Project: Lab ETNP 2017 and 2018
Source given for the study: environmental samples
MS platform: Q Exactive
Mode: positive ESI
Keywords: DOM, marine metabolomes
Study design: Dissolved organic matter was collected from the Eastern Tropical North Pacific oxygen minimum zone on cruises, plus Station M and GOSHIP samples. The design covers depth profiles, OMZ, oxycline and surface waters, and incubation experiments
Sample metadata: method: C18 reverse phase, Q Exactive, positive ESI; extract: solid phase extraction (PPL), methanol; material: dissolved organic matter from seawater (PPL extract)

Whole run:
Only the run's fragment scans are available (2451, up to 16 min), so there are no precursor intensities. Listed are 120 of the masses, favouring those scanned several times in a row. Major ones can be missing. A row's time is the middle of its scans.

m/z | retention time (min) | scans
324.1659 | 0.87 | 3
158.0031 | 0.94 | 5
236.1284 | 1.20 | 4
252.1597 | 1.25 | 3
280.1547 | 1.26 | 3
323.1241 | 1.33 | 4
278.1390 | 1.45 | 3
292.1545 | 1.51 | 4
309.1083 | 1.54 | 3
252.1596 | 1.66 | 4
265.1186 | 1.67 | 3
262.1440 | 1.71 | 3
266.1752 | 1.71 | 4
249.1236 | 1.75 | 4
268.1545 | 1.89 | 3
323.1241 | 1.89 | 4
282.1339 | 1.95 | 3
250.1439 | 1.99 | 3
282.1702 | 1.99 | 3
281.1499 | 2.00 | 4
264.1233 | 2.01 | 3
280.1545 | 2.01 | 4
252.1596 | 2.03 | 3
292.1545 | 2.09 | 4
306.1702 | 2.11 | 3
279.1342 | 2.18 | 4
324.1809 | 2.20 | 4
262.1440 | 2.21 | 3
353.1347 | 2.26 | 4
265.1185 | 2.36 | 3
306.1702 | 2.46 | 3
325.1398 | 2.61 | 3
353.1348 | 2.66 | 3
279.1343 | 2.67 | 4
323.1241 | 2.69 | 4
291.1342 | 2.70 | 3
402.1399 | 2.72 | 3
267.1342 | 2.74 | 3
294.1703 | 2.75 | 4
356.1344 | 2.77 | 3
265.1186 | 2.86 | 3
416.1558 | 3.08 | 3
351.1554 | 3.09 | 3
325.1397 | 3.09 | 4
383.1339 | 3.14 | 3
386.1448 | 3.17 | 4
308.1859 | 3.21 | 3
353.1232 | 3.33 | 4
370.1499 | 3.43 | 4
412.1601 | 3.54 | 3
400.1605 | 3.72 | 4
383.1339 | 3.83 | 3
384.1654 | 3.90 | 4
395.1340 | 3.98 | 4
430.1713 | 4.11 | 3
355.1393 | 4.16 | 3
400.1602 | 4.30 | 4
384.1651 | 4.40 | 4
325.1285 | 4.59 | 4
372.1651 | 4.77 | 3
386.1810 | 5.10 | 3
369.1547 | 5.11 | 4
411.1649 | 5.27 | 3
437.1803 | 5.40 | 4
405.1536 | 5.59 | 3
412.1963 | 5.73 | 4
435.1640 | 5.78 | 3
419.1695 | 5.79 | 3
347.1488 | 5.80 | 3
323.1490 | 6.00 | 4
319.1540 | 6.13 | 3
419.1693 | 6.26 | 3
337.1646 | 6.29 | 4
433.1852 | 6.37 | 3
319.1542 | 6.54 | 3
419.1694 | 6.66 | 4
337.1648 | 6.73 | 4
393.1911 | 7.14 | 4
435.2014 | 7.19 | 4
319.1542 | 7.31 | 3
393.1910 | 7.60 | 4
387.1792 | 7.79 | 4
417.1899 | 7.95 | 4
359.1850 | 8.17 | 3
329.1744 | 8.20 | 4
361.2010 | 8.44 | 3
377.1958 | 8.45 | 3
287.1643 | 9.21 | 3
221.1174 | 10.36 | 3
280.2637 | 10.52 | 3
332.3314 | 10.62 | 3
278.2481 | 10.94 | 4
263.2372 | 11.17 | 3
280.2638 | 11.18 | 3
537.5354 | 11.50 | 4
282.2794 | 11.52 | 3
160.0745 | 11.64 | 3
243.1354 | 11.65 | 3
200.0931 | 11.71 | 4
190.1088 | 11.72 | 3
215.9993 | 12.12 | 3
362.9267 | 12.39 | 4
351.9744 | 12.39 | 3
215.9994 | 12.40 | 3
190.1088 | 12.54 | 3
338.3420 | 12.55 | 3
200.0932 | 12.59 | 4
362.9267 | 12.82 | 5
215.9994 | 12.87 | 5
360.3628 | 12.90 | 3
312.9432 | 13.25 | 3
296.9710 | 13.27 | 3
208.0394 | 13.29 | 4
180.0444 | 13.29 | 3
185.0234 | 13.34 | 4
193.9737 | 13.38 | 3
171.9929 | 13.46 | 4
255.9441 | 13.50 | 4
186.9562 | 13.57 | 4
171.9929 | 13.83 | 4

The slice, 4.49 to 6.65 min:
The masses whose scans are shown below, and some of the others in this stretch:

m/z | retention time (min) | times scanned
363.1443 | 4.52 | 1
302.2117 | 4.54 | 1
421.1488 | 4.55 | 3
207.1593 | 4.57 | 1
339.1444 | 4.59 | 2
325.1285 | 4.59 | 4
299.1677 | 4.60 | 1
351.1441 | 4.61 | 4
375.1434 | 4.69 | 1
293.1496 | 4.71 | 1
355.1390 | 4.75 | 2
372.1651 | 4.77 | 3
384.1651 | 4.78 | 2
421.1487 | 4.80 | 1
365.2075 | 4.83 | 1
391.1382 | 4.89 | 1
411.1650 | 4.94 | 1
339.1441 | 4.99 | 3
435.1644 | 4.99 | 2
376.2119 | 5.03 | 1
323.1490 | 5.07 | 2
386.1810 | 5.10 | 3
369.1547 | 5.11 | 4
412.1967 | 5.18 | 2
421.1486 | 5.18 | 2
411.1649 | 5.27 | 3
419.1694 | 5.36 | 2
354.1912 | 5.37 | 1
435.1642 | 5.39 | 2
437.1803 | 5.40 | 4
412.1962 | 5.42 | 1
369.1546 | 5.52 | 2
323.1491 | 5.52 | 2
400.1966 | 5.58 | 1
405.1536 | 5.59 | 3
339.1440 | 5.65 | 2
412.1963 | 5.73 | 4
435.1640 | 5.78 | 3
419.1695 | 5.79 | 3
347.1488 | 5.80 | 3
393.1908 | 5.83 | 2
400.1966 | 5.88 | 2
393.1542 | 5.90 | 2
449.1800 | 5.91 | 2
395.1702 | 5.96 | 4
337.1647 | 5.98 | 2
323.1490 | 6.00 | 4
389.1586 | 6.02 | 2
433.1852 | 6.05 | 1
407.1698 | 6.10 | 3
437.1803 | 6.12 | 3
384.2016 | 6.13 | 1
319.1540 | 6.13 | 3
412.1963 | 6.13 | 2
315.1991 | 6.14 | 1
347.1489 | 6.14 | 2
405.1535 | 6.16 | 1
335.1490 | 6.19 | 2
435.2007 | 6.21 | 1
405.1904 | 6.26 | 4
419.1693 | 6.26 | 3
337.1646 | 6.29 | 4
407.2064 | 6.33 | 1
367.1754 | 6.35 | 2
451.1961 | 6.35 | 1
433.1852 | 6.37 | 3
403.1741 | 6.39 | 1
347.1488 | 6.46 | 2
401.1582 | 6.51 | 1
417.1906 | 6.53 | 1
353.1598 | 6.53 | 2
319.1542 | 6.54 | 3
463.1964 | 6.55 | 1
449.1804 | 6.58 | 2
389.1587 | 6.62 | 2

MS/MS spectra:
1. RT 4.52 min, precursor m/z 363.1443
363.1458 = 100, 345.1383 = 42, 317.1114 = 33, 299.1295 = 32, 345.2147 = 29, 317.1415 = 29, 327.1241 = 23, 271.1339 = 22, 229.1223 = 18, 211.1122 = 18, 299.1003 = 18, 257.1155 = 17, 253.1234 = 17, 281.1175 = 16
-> Ion C19H23O7+, likely [M+H]+ of C19H22O7; structure open.
Peaks:
- 363.1458: C19H23O7+ (precursor)
- 327.1241: C19H19O5+ (loss of 2 H2O)
- 281.1175: C18H17O3+
- 271.1339: C17H19O3+ (loss of C2H4O4)
- 253.1234: C17H17O2+
- 229.1223: C15H17O2+
- 211.1122: C15H15O+
Chance of each structure for C19H22O7 [M+H]+:
- Nagilactone C, CC(C)c1oc(=O)cc2c1C(O)C1OC(=O)C3(C)C(O)C4OC4C2(C)C13 (0.18)
- something else (0.82)

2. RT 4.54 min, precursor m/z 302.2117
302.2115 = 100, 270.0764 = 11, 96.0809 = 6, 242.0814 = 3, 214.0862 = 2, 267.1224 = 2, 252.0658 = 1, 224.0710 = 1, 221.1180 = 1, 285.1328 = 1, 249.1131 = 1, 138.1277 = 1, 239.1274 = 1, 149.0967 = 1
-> Best ion formula, uncertain: C19H28NO2+.

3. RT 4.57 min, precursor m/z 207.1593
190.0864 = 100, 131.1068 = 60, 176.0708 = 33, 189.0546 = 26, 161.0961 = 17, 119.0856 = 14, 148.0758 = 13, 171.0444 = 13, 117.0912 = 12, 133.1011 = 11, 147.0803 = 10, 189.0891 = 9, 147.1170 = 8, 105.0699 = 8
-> Ion C10H23O4+, likely [M+H]+ of C10H22O4; structure open. Some main peaks are unassigned, so the spectrum may be mixed.

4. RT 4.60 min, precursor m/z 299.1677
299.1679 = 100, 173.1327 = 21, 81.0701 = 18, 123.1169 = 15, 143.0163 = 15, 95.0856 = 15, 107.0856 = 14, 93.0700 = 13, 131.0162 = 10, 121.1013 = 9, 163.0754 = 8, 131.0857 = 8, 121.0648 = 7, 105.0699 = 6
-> Best ion formula, uncertain: C16H27O3S+.
Peaks:
- 299.1679: C16H27O3S+ (precursor)
- 173.1327: C13H17+
- 163.0754: C10H11O2+
- 143.0163: C6H7O2S+
- 131.0857: C10H11+
- 131.0162: C5H7O2S+
- 123.1169: C9H15+
- 121.1013: C9H13+
- 121.0648: C8H9O+
- 107.0856: C8H11+
- 105.0699: C8H9+
- 95.0856: C7H11+
- 93.0700: C7H9+
- 81.0701: C6H9+

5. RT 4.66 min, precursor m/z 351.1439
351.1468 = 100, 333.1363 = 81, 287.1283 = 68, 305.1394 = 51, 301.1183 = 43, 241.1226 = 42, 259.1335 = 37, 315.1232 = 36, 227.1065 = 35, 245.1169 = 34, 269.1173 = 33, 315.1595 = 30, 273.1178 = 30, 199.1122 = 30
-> Losses from the precursor: 2 H2O to 315.1232, CH2O2 to 305.1394, CH2O2 + H2O to 287.1283.

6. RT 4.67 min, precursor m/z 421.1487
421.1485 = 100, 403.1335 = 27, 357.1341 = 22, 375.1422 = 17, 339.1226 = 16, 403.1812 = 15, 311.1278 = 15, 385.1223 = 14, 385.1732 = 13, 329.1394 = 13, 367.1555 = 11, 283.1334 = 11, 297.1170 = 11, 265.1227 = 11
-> Best ion formula, uncertain: C21H25O9+. This scan alone may not settle the call.
Peaks:
- 421.1485: C21H25O9+ (precursor)
- 357.1341: C20H21O6+ (loss of CH2O2 + H2O)
- 339.1226: C20H19O5+
- 329.1394: C19H21O5+ (loss of C2H4O4)
- 311.1278: C19H19O4+
- 283.1334: C18H19O3+
- 265.1227: C18H17O2+

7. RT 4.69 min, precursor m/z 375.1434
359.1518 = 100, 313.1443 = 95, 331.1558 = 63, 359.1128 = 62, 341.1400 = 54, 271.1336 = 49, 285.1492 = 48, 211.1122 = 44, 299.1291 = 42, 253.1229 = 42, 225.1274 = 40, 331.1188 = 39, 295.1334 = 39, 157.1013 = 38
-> Fragments with one fitting formula: 157.1013 C12H13+.

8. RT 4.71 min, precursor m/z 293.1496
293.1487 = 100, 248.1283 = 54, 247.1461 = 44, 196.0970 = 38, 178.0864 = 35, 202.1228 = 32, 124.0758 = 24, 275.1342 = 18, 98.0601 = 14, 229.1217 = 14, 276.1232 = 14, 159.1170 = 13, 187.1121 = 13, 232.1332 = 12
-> Ion C15H21N2O4+, likely [M+H]+ of C15H20N2O4; structure open.
Peaks:
- 293.1487: C15H21N2O4+ (precursor)
- 276.1232: C15H18NO4+ (loss of NH3)
- 248.1283: C14H18NO3+ (loss of CH3NO)
- 232.1332: C14H18NO2+ (loss of CH3NO2)
- 202.1228: C13H16NO+ (loss of C2H5NO3)
- 196.0970: C10H14NO3+ (loss of C5H7NO)
- 187.1121: C13H15O+
- 178.0864: C10H12NO2+
- 159.1170: C12H15+
- 124.0758: C7H10NO+
- 98.0601: C5H8NO+

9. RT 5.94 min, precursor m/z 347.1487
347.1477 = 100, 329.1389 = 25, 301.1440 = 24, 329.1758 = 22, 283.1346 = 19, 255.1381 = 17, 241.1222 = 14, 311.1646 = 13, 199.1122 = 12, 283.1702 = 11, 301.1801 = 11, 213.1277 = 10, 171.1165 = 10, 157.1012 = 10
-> Ion C19H23O6+, likely [M+H]+ of C19H22O6; structure open.
Peaks:
- 347.1477: C19H23O6+ (precursor)
- 329.1389: C19H21O5+ (loss of H2O)
- 301.1440: C18H21O4+ (loss of CH2O2)
- 255.1381: C17H19O2+ (loss of C2H4O4)
- 241.1222: C16H17O2+
- 213.1277: C15H17O+
- 199.1122: C14H15O+
- 171.1165: C13H15+
- 157.1012: C12H13+
Chance of each structure for C19H22O6 [M+H]+:
- Gibberellic acid, C=C1CC23CC1(O)CCC2C12C=CC(O)C(C)(C(=O)O1)C2C3C(=O)O (0.09)
- Ponalactone A, CC(C)C1OC(=O)C=C2C1=CC1OC(=O)C3(C)C(O)C4OC4C2(C)C13 (0.06)
- something else (0.85)

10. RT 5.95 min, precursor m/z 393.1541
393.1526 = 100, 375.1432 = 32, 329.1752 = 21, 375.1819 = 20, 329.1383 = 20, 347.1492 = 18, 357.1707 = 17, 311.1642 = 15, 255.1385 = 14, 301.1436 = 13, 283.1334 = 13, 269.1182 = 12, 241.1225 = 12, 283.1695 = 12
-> Ion C20H25O8+, likely [M+H]+ of C20H24O8; structure open.
Peaks:
- 393.1526: C20H25O8+ (precursor)
- 347.1492: C19H23O6+ (loss of CH2O2)
- 329.1383: C19H21O5+ (loss of CH2O2 + H2O)
- 301.1436: C18H21O4+ (loss of C2H4O4)
- 283.1334: C18H19O3+
- 269.1182: C17H17O3+
- 255.1385: C17H19O2+
- 241.1225: C16H17O2+

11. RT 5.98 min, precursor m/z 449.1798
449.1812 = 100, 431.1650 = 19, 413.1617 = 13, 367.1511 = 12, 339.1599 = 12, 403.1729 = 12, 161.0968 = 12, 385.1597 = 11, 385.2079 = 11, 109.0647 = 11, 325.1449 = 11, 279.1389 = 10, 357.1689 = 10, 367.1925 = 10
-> Ion C23H29O9+, likely [M+H]+ of C23H28O9; structure open. This scan alone may not settle the call.
Peaks:
- 449.1812: C23H29O9+ (precursor)
- 339.1599: C21H23O4+
- 279.1389: C19H19O2+
- 161.0968: C11H13O+
- 109.0647: C7H9O+

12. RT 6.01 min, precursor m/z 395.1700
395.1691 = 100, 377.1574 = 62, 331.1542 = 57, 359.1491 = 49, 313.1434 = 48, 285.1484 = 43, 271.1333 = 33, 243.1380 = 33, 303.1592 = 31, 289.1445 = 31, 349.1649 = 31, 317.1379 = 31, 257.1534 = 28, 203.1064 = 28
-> Ion C20H27O8+, likely [M+H]+ of C20H26O8; structure open.
Peaks:
- 395.1691: C20H27O8+ (precursor)
- 359.1491: C20H23O6+ (loss of 2 H2O)
- 349.1649: C19H25O6+ (loss of CH2O2)
- 331.1542: C19H23O5+ (loss of CH2O2 + H2O)
- 317.1379: C18H21O5+ (loss of C2H6O3)
- 313.1434: C19H21O4+
- 303.1592: C18H23O4+ (loss of C2H4O4)
- 289.1445: C17H21O4+
- 285.1484: C18H21O3+
- 271.1333: C17H19O3+
- 257.1534: C17H21O2+
- 243.1380: C16H19O2+
- 203.1064: C13H15O2+

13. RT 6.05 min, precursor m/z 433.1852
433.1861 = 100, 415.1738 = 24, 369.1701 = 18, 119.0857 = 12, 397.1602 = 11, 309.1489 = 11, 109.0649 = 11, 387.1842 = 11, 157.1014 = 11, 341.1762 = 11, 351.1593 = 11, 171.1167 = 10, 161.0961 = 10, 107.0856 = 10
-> Ion C23H29O8+, likely [M+H]+ of C23H28O8; structure open. This scan alone may not settle the call.
Peaks:
- 433.1861: C23H29O8+ (precursor)
- 369.1701: C22H25O5+ (loss of CH2O2 + H2O)
- 351.1593: C22H23O4+
- 309.1489: C20H21O3+
- 171.1167: C13H15+
- 161.0961: C11H13O+
- 157.1014: C12H13+
- 119.0857: C9H11+
- 109.0649: C7H9O+
- 107.0856: C8H11+
Chance of each structure for C23H28O8 [M+H]+:
- CC1(C)OC(=O)C=CC2(C)C1CC(=O)C1(C)C2CCC2(C)C(C(=O)O)OC(=O)C3OC321 (0.12)
- something else (0.88)

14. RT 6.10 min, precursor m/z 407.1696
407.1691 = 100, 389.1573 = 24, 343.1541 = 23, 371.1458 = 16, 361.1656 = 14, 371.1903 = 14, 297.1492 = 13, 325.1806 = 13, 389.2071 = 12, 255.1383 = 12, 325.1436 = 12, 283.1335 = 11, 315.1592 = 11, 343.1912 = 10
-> Ion C21H27O8+, likely [M+H]+ of C21H26O8; structure open.
Peaks:
- 407.1691: C21H27O8+ (precursor)
- 361.1656: C20H25O6+ (loss of CH2O2)
- 343.1541: C20H23O5+ (loss of CH2O2 + H2O)
- 325.1436: C20H21O4+
- 315.1592: C19H23O4+ (loss of C2H4O4)
- 297.1492: C19H21O3+
- 283.1335: C18H19O3+
- 255.1383: C17H19O2+

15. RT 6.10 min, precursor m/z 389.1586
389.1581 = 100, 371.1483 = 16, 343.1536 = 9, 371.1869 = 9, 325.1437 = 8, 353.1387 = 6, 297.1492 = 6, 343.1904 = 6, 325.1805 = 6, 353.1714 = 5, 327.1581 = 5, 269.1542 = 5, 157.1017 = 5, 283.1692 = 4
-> Best ion formula, uncertain: C19H26NaO7+.
Peaks:
- 389.1581: C19H26NaO7+ (precursor)
- 327.1581: C18H24NaO4+ (loss of CH2O3)
- 297.1492: C19H21O3+
- 269.1542: C18H21O2+
- 157.1017: C12H13+

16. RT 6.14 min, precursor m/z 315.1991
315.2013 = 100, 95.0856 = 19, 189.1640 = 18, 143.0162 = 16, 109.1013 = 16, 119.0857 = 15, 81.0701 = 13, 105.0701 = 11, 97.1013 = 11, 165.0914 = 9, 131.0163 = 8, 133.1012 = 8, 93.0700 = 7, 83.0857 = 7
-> Tentative formulas, best first: C17H31O3S+, score 0.61. Assuming C17H31O3S+: fragments: 189.1640 C14H21+, 165.0914 C10H13O2+, 143.0162 C6H7O2S+, 133.1012 C10H13+, 131.0163 C5H7O2S+, 119.0857 C9H11+, 109.1013 C8H13+, 105.0701 C8H9+, 97.1013 C7H13+, 95.0856 C7H11+, 93.0700 C7H9+, 83.0857 C6H11+, 81.0701 C6H9+.

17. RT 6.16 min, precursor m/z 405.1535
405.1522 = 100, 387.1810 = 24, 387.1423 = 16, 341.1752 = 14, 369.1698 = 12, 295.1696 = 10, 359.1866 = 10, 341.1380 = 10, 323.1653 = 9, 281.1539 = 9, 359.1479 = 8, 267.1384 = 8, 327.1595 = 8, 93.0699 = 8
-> Losses from the precursor: H2O to 387.1423, CH2O2 to 359.1479, CH2O2 + H2O to 341.1380. Fragments with one fitting formula: 93.0699 C7H9+.

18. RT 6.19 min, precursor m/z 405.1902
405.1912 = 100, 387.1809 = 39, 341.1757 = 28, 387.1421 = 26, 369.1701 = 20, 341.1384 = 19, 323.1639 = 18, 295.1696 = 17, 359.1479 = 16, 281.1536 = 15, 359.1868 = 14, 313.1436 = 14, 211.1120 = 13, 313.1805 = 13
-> Ion C22H29O7+, likely [M+H]+ of C22H28O7; structure open.
Peaks:
- 405.1912: C22H29O7+ (precursor)
- 387.1809: C22H27O6+ (loss of H2O)
- 369.1701: C22H25O5+ (loss of 2 H2O)
- 359.1868: C21H27O5+ (loss of CH2O2)
- 341.1757: C21H25O4+ (loss of CH2O2 + H2O)
- 341.1384: C20H21O5+
- 323.1639: C21H23O3+
- 313.1805: C20H25O3+ (loss of C2H4O4)
- 313.1436: C19H21O4+ (loss of C3H8O3)
- 295.1696: C20H23O2+
- 281.1536: C19H21O2+
- 211.1120: C15H15O+

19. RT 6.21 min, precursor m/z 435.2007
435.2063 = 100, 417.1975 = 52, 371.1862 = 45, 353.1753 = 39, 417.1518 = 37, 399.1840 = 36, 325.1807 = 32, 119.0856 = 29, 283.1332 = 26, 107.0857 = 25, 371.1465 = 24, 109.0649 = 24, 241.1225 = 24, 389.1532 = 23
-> Ion C23H31O8+, likely [M+H]+ of C23H30O8; structure open. This scan alone may not settle the call.
Peaks:
- 435.2063: C23H31O8+ (precursor)
- 371.1862: C22H27O5+ (loss of CH2O2 + H2O)
- 353.1753: C22H25O4+
- 325.1807: C21H25O3+
- 283.1332: C18H19O3+
- 241.1225: C16H17O2+
- 119.0856: C9H11+
- 109.0649: C7H9O+
- 107.0857: C8H11+

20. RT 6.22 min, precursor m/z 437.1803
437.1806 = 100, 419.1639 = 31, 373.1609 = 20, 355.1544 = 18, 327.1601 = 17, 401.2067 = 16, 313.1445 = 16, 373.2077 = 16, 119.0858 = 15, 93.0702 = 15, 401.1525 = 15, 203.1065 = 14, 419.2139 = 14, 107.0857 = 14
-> Ion C22H29O9+, likely [M+H]+ of C22H28O9; structure open. Class: Prenol lipids.
Peaks:
- 437.1806: C22H29O9+ (precursor)
- 355.1544: C21H23O5+
- 327.1601: C20H23O4+
- 313.1445: C19H21O4+
- 203.1065: C13H15O2+
- 119.0858: C9H11+
- 107.0857: C8H11+
- 93.0702: C7H9+

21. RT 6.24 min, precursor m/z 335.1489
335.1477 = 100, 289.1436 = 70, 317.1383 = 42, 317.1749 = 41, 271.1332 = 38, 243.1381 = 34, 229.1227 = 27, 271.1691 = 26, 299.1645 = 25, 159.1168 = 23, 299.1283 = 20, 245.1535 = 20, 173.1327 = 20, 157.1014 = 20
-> Ion C18H23O6+, likely [M+H]+ of C18H22O6; structure open.
Peaks:
- 335.1477: C18H23O6+ (precursor)
- 317.1383: C18H21O5+ (loss of H2O)
- 299.1283: C18H19O4+ (loss of 2 H2O)
- 289.1436: C17H21O4+ (loss of CH2O2)
- 271.1332: C17H19O3+ (loss of CH2O2 + H2O)
- 245.1535: C16H21O2+ (loss of C2H2O4)
- 243.1381: C16H19O2+ (loss of C2H4O4)
- 229.1227: C15H17O2+
- 173.1327: C13H17+
- 159.1168: C12H15+
- 157.1014: C12H13+

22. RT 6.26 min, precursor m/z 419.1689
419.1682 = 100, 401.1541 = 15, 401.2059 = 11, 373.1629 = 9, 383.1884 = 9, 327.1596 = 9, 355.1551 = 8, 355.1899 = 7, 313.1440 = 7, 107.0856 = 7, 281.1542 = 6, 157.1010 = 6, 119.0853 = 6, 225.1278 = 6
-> Best ion formula, uncertain: C22H27O8+. This scan alone may not settle the call.
Peaks:
- 419.1682: C22H27O8+ (precursor)
- 355.1551: C21H23O5+ (loss of CH2O2 + H2O)
- 327.1596: C20H23O4+ (loss of C2H4O4)
- 313.1440: C19H21O4+
- 281.1542: C19H21O2+
- 225.1278: C16H17O+
- 157.1010: C12H13+
- 119.0853: C9H11+
- 107.0856: C8H11+

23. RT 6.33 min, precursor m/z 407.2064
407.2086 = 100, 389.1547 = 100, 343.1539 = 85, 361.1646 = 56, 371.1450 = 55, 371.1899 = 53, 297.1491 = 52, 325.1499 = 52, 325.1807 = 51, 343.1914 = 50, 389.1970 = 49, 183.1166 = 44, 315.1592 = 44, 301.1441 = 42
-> Ion C22H31O7+, likely [M+H]+ of C22H30O7; structure open.
Peaks:
- 407.2086: C22H31O7+ (precursor)
- 389.1970: C22H29O6+ (loss of H2O)
- 361.1646: C20H25O6+ (loss of C2H6O)
- 343.1914: C21H27O4+ (loss of CH2O2 + H2O)
- 343.1539: C20H23O5+
- 325.1807: C21H25O3+
- 315.1592: C19H23O4+ (loss of C3H8O3)
- 301.1441: C18H21O4+
- 297.1491: C19H21O3+
- 183.1166: C14H15+

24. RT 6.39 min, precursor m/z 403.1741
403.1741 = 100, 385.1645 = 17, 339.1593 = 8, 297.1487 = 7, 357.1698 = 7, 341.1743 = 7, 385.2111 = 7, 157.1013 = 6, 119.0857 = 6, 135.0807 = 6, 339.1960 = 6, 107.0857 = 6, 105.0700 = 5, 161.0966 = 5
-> Ion formula C22H27O7+; adduct and structure open. This scan alone may not settle the call.
Peaks:
- 403.1741: C22H27O7+ (precursor)
- 385.1645: C22H25O6+ (loss of H2O)
- 357.1698: C21H25O5+ (loss of CH2O2)
- 341.1743: C21H25O4+ (loss of CH2O3)
- 339.1593: C21H23O4+ (loss of CH2O2 + H2O)
- 297.1487: C19H21O3+
- 161.0966: C11H13O+
- 157.1013: C12H13+
- 135.0807: C9H11O+
- 119.0857: C9H11+
- 107.0857: C8H11+
- 105.0700: C8H9+

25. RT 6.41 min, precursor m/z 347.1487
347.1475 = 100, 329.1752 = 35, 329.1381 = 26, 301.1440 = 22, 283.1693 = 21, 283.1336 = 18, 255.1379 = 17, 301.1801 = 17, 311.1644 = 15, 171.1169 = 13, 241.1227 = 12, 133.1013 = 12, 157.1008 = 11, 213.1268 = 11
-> Ion C19H23O6+, likely [M+H]+ of C19H22O6; structure open.
Peaks:
- 347.1475: C19H23O6+ (precursor)
- 329.1381: C19H21O5+ (loss of H2O)
- 301.1440: C18H21O4+ (loss of CH2O2)
- 283.1336: C18H19O3+ (loss of CH2O2 + H2O)
- 255.1379: C17H19O2+ (loss of C2H4O4)
- 241.1227: C16H17O2+
- 213.1268: C15H17O+
- 171.1169: C13H15+
- 157.1008: C12H13+
- 133.1013: C10H13+
Chance of each structure for C19H22O6 [M+H]+:
- Gibberellic acid, C=C1CC23CC1(O)CCC2C12C=CC(O)C(C)(C(=O)O1)C2C3C(=O)O (0.17)
- Ponalactone A, CC(C)C1OC(=O)C=C2C1=CC1OC(=O)C3(C)C(O)C4OC4C2(C)C13 (0.06)
- something else (0.77)

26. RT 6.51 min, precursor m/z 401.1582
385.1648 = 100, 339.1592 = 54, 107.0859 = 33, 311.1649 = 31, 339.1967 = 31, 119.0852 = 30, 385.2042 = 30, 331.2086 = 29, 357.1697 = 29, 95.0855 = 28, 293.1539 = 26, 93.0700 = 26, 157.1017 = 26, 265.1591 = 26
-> Best ion formula, uncertain: C20H26NaO7+. This scan alone may not settle the call.
Peaks:
- 265.1591: C19H21O+
- 157.1017: C12H13+
- 119.0852: C9H11+
- 107.0859: C8H11+
- 95.0855: C7H11+
- 93.0700: C7H9+

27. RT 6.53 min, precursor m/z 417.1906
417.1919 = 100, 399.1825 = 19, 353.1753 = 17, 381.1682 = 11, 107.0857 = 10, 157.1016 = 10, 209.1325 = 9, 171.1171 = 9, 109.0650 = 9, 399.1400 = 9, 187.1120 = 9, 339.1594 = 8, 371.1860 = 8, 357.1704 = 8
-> Ion formula C23H29O7+; adduct and structure open.
Peaks:
- 417.1919: C23H29O7+ (precursor)
- 371.1860: C22H27O5+ (loss of CH2O2)
- 357.1704: C21H25O5+ (loss of C2H4O2)
- 353.1753: C22H25O4+ (loss of CH2O2 + H2O)
- 339.1594: C21H23O4+ (loss of C2H6O3)
- 209.1325: C16H17+
- 187.1120: C13H15O+
- 171.1171: C13H15+
- 157.1016: C12H13+
- 109.0650: C7H9O+
- 107.0857: C8H11+

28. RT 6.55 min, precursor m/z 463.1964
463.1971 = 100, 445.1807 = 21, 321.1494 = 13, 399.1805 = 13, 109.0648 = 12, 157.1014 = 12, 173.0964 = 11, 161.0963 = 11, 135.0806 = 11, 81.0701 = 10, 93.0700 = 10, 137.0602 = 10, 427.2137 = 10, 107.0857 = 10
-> Best ion formula, uncertain: C24H31O9+.
Peaks:
- 463.1971: C24H31O9+ (precursor)
- 399.1805: C23H27O6+ (loss of CH2O2 + H2O)
- 321.1494: C21H21O3+
- 173.0964: C12H13O+
- 161.0963: C11H13O+
- 157.1014: C12H13+
- 137.0602: C8H9O2+
- 135.0806: C9H11O+
- 109.0648: C7H9O+
- 107.0857: C8H11+
- 93.0700: C7H9+
- 81.0701: C6H9+
Chance of each structure for C24H30O9 [M+H]+:
- C=C1C(=O)OC2C1C(OC(=O)C(C)=CC)C(OC(C)=O)C(C)(O)C1C(OC(C)=O)C=C(C)C21 (0.15)
- CC(=O)OC1CC(OC(C)=O)C2(C)C=CC(=O)C(C)C2C(O)C23OC2(C)C(=O)OC3C=C1C (0.04)
- something else (0.81)

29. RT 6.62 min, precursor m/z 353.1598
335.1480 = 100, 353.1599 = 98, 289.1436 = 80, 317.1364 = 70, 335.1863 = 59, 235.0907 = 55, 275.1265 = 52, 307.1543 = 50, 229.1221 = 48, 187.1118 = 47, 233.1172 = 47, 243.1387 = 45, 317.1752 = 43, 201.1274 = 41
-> Ion C18H25O7+, likely [M+H]+ of C18H24O7; structure open.
Peaks:
- 353.1599: C18H25O7+ (precursor)
- 307.1543: C17H23O5+ (loss of CH2O2)
- 289.1436: C17H21O4+ (loss of CH2O2 + H2O)
- 243.1387: C16H19O2+
- 233.1172: C14H17O3+
- 229.1221: C15H17O2+
- 201.1274: C14H17O+
- 187.1118: C13H15O+

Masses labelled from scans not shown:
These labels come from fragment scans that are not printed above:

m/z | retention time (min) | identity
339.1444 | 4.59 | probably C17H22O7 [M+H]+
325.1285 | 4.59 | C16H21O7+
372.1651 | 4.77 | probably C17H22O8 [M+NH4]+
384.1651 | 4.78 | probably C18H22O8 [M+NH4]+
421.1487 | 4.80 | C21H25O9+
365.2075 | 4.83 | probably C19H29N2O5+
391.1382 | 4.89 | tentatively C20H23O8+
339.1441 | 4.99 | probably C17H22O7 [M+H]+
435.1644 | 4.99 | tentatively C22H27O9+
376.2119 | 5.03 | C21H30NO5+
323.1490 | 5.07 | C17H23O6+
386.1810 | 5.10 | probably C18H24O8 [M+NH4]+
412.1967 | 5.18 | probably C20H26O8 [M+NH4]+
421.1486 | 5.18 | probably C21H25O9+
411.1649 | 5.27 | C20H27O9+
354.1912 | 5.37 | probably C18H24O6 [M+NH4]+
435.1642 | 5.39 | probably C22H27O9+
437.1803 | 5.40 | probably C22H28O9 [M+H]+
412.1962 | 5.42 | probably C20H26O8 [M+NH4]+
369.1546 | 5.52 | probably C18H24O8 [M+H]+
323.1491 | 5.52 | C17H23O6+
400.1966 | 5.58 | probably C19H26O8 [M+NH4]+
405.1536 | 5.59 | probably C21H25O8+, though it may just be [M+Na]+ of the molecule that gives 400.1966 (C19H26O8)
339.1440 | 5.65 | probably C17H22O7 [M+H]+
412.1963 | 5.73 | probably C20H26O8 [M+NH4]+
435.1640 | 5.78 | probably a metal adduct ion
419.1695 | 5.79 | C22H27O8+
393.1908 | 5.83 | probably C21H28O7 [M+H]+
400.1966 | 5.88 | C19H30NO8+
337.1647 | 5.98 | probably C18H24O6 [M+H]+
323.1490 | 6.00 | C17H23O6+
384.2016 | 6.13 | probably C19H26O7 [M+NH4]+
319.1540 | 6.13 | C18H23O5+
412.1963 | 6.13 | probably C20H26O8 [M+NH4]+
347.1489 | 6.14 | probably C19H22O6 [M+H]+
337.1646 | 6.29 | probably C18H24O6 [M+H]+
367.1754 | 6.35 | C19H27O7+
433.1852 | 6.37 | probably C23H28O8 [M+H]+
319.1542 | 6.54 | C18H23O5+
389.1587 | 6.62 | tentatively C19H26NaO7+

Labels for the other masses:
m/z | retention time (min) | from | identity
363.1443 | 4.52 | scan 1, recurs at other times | probably C19H22O7 [M+H]+ (perhaps background, or a peak's tail)
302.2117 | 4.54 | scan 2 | tentatively C19H28NO2+
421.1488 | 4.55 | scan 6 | tentatively C21H25O9+
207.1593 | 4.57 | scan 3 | probably C10H22O4 [M+H]+ (the spectrum may be mixed)
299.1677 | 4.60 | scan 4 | tentatively C16H27O3S+
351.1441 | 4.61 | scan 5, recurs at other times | not assigned (perhaps background, or a peak's tail)
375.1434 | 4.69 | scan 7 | not assigned
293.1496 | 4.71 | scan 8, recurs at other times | probably C15H20N2O4 [M+H]+ (perhaps background, or a peak's tail)
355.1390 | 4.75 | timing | probably [M+H]+ of the molecule that gives 372.1651 (C17H22O8)
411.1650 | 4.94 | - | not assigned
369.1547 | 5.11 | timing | probably [M+H]+ of the molecule that gives 386.1810 (C18H24O8)
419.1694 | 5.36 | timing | probably [M+H-H2O]+ of the molecule that gives 437.1803 (C22H28O9)
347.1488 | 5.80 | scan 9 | probably C19H22O6 [M+H]+
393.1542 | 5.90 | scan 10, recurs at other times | probably C20H24O8 [M+H]+ (perhaps background, or a peak's tail)
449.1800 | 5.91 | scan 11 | probably C23H28O9 [M+H]+
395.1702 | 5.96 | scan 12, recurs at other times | probably C20H26O8 [M+H]+ (perhaps background, or a peak's tail)
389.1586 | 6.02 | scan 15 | tentatively C19H26NaO7+
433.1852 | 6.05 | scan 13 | probably C23H28O8 [M+H]+
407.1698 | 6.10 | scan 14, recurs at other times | probably C21H26O8 [M+H]+ (perhaps background, or a peak's tail)
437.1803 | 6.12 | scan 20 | probably C22H28O9 [M+H]+
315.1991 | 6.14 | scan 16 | not assigned
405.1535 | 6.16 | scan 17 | not assigned
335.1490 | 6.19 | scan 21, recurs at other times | probably C18H22O6 [M+H]+ (perhaps background, or a peak's tail)
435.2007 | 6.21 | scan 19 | probably C23H30O8 [M+H]+
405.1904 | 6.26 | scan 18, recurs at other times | probably C22H28O7 [M+H]+ (perhaps background, or a peak's tail)
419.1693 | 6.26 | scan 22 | tentatively C22H27O8+
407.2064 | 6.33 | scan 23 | probably C22H30O7 [M+H]+
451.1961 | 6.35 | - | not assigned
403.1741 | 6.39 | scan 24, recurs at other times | probably C22H27O7+ (perhaps background, or a peak's tail)
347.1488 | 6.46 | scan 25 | probably C19H22O6 [M+H]+
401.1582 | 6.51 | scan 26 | tentatively C20H26NaO7+
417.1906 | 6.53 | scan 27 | C23H29O7+
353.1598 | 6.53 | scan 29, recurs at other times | probably C18H24O7 [M+H]+ (perhaps background, or a peak's tail)
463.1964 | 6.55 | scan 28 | tentatively C24H31O9+
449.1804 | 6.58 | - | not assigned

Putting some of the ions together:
- At 4.77 min, 2 masses probably come from one molecule, C17H22O8: 372.1651 [M+NH4]+ and 355.1390 [M+H]+.
- At 5.10 min, 2 masses probably come from one molecule, C18H24O8: 386.1810 [M+NH4]+ and 369.1547 [M+H]+.
- At 5.40 min, 2 masses probably come from one molecule, C22H28O9: 437.1803 [M+H]+ and 419.1694 [M+H-H2O]+.